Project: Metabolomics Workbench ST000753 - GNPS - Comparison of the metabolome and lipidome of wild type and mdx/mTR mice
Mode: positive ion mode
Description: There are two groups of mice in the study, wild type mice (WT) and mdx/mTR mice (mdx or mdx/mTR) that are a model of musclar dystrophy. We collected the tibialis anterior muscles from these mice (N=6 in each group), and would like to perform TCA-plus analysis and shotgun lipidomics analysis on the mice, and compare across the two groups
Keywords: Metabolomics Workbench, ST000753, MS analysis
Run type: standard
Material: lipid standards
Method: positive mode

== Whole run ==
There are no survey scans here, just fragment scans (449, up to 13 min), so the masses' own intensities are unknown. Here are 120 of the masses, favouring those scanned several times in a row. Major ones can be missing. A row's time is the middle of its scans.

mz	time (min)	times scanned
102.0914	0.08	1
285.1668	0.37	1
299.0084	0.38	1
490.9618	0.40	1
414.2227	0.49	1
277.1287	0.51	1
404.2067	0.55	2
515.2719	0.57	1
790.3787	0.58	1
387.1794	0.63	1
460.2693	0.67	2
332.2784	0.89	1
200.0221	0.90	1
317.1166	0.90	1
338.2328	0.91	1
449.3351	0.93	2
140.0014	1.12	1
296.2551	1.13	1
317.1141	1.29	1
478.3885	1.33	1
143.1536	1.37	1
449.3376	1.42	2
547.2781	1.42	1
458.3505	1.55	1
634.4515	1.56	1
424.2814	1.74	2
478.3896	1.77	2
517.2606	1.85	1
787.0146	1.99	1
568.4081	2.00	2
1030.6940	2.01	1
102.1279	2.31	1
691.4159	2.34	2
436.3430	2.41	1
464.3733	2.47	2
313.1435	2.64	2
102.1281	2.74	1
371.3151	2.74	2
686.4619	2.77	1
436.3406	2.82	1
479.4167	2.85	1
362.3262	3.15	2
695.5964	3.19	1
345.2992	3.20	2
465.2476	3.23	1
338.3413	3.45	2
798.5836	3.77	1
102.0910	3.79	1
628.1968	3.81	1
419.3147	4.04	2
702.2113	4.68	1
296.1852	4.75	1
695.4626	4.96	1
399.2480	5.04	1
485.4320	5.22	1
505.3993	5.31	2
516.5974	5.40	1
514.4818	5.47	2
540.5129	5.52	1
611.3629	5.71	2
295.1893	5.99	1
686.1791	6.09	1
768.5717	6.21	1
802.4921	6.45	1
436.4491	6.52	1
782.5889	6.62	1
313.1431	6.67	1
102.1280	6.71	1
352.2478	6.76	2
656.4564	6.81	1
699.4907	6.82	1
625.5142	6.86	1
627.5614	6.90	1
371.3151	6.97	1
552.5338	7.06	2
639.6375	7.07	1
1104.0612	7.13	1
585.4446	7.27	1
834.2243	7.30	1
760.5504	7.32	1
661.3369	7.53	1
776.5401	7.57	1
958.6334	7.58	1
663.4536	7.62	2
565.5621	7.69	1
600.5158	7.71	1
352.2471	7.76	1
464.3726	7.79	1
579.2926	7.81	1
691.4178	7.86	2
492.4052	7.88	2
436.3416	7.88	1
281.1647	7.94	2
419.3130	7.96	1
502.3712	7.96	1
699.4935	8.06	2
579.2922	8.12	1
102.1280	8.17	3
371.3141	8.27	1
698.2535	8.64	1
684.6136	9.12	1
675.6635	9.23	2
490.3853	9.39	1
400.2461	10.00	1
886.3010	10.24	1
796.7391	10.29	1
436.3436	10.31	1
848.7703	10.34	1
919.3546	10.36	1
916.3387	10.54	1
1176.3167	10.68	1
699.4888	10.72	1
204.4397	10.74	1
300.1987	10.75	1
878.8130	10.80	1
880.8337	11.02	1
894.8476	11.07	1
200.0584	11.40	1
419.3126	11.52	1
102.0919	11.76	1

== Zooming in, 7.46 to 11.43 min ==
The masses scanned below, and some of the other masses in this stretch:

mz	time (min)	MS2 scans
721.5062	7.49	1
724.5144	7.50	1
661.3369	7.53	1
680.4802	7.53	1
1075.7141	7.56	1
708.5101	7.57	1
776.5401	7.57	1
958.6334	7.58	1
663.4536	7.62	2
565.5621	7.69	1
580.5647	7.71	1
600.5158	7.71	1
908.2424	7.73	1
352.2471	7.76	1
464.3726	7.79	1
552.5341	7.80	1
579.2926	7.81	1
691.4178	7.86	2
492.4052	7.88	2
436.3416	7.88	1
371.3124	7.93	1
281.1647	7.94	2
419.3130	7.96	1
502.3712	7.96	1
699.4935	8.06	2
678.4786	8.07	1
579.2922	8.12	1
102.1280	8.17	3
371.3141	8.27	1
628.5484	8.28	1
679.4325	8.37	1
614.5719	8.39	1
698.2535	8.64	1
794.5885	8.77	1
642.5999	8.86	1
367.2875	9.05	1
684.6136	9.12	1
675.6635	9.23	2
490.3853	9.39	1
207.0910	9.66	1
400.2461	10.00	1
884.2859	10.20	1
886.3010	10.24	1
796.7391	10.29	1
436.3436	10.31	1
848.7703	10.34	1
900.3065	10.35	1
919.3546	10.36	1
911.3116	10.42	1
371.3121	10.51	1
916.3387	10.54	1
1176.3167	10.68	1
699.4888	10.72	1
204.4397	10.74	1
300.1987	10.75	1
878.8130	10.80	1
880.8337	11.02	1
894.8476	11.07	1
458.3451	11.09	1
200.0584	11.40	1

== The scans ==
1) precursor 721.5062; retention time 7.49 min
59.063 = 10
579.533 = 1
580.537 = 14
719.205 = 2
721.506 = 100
Best ion formula, uncertain: C44H70N2O4P+. This ion alone may not settle the call.

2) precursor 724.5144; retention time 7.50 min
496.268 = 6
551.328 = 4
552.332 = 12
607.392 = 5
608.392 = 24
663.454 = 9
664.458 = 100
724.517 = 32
Ranked ion formulas (unconfirmed): C44H70NO7+, score 0.65. The first would be C44H69NO7 as [M+H]+. If C44H70NO7+: assigned ions: 664.458 C41H62NO6+, 608.392 C37H54NO6+, 552.332 C33H46NO6+, 496.268 C29H38NO6+.

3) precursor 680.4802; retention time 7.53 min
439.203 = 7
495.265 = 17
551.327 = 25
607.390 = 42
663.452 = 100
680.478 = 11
Precursor loses NH3 to 663.452. [M+NH4]+ of C42H63O4P; best candidate, uncertain: Tris(2,4-di-tert-butylphenyl)phosphate, CC(C)(C)c1ccc(OP(=O)(Oc2ccc(C(C)(C)C)cc2C(C)(C)C)Oc2ccc(C(C)(C)C)cc2C(C)(C)C)c(C(C)(C)C)c1.
Chance of each structure for C42H63O4P [M+NH4]+:
- 0.55 Tris(2,4-di-tert-butylphenyl)phosphate, CC(C)(C)c1ccc(OP(=O)(Oc2ccc(C(C)(C)C)cc2C(C)(C)C)Oc2ccc(C(C)(C)C)cc2C(C)(C)C)c(C(C)(C)C)c1
- 0.04 tris(3,5-ditert-butylphenyl) phosphate, CC(C)(C)c1cc(OP(=O)(Oc2cc(C(C)(C)C)cc(C(C)(C)C)c2)Oc2cc(C(C)(C)C)cc(C(C)(C)C)c2)cc(C(C)(C)C)c1
- 0.41 not listed

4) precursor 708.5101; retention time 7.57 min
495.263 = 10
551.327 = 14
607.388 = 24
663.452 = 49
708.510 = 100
Precursor loses C2H7N to 663.452. Ranked ion formulas (unconfirmed): C46H66N3O3+, score 0.24.

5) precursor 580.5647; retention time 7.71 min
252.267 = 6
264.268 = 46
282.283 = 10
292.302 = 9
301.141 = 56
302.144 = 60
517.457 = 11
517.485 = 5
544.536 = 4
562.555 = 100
Ion C37H74NO3+, likely [M+H]+ of C37H73NO3; structure open. Class: Sphingolipids.

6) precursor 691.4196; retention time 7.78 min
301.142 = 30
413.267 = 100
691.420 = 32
Best ion formula, uncertain: C40H60NaO8+.

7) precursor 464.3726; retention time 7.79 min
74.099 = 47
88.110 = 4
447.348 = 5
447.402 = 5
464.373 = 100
Best ion formula, uncertain: C28H50NO4+.

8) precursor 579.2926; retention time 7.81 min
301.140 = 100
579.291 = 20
Best ion formula, uncertain: C32H44NaO8+. This scan alone may not settle the call.

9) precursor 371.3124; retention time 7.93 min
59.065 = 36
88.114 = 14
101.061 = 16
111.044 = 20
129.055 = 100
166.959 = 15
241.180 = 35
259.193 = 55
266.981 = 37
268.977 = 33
Small ions: 129.055 C6H9O3+, 111.044 C6H7O2+.

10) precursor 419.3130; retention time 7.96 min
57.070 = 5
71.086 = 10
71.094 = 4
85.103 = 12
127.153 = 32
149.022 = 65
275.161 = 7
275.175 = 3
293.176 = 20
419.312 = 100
Small ions: 71.086 C5H11+, 57.070 C4H9+.

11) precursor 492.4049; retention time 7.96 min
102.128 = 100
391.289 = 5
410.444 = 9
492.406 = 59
Best ion formula, uncertain: C30H54NO4+. This scan alone may not settle the call.

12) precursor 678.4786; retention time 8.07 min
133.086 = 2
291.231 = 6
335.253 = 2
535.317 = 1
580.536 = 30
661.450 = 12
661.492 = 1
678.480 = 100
Precursor loses NH3 to 661.450. Peaks explained: 661.450 C35H65O11+, 291.231 C19H31O2+, 133.086 C6H13O3+. Ion C35H68NO11+, likely [M+NH4]+ of C35H64O11; structure open.

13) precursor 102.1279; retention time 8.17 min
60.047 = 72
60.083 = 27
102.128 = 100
Best ion formula, uncertain: C6H16N+.

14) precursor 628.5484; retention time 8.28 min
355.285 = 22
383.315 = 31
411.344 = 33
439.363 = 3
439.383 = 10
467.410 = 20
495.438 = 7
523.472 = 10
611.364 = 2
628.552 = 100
Peaks explained: 523.472 C33H63O4+, 467.410 C29H55O4+, 383.315 C23H43O4+, 355.285 C21H39O4+. Lipid: TG 34:0 (C37H70O6, [M+NH4]+). Sum composition; the individual chains are not resolved.

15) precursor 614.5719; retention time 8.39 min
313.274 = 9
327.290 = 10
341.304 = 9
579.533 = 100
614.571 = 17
Best ion formula, uncertain: C37H76NO5+.

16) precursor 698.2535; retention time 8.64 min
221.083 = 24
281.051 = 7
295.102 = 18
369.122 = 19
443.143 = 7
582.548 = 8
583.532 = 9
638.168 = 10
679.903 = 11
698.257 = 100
No confident match or formula.

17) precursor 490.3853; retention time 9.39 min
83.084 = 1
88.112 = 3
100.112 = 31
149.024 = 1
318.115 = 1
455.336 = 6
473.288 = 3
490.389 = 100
Small ions: 100.112 C6H14N+, 88.112 C5H14N+.

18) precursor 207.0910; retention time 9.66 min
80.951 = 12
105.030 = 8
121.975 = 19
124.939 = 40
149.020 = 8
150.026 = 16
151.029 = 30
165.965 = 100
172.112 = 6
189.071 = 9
Reads as calcium adduct ion (CaC8H18NONa+).

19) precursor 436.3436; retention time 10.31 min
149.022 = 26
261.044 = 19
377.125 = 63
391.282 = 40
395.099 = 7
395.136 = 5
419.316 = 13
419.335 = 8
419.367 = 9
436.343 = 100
Precursor loses NH3 to 419.316.

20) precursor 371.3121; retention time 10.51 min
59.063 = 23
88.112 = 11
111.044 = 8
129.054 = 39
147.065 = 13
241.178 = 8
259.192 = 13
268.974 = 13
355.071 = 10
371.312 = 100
Small ions: 147.065 C6H11O4+, 111.044 C6H7O2+, 88.112 C5H14N+.

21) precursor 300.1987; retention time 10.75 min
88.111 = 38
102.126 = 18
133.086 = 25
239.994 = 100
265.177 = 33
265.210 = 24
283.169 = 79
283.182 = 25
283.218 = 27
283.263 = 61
Small ions: 88.111 C5H14N+.

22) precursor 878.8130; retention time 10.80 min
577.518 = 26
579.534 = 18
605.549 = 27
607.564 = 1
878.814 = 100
Ion C55H108NO6+, likely [M+NH4]+ of C55H104O6; structure open. Class: Glycerolipids.

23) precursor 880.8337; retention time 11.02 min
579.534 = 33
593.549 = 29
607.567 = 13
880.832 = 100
Fragment formulas: 593.549 C38H73O4+, 579.534 C37H71O4+. Lipid: TG 52:0 (C55H106O6, [M+NH4]+). Sum composition; the individual chains are not resolved.

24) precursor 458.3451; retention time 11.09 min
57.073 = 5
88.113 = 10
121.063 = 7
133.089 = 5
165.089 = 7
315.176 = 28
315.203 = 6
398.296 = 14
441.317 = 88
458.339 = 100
Precursor loses NH3 to 441.317. Small ions: 88.113 C5H14N+. Ranked ion formulas (unconfirmed): C29H48NOS+, score 0.17.

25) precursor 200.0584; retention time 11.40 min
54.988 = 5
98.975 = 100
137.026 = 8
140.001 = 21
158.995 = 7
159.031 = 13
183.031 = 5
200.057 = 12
Reads as calcium adduct ion (CaC7H14NO3+).

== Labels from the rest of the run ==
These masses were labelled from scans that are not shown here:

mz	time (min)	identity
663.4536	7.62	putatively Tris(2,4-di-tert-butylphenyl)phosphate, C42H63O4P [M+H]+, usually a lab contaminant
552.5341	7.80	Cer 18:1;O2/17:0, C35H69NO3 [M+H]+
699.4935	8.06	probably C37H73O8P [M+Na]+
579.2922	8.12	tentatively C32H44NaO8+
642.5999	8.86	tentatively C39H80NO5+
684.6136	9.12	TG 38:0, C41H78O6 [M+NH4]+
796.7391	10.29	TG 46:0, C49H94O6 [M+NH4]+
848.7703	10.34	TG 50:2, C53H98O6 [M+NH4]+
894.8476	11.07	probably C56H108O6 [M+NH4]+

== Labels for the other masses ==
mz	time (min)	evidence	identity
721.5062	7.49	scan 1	tentatively C44H70N2O4P+
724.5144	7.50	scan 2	unknown
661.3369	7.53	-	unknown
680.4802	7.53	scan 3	tentatively Tris(2,4-di-tert-butylphenyl)phosphate, C42H63O4P [M+NH4]+, usually a lab contaminant
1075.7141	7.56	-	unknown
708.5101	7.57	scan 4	unknown
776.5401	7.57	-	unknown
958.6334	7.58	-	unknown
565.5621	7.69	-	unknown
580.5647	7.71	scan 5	probably C37H73NO3 [M+H]+
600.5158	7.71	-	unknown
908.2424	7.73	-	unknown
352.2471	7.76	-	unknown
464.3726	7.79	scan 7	tentatively C28H50NO4+
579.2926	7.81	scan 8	tentatively C32H44NaO8+
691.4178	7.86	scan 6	tentatively C40H60NaO8+
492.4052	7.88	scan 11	tentatively C30H54NO4+
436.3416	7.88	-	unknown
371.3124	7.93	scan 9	unknown
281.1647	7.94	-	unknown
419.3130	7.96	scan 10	unknown
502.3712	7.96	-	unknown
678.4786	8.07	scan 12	probably C35H64O11 [M+NH4]+
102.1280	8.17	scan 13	tentatively C6H16N+
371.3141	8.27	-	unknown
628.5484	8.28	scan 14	TG 34:0, C37H70O6 [M+NH4]+
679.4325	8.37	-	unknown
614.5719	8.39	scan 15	tentatively C37H76NO5+
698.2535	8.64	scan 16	unknown
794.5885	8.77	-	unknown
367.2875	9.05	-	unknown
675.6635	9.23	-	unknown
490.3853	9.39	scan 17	unknown
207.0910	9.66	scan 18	probably a calcium adduct ion
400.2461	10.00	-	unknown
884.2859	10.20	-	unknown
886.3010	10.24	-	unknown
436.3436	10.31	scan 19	unknown
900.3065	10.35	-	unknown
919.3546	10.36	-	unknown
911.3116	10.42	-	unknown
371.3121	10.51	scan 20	unknown
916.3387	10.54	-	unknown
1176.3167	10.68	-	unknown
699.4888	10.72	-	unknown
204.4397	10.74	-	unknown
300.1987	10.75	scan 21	unknown
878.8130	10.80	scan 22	probably C55H104O6 [M+NH4]+
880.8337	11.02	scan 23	TG 52:0, C55H106O6 [M+NH4]+
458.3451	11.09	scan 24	unknown
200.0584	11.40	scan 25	probably a calcium adduct ion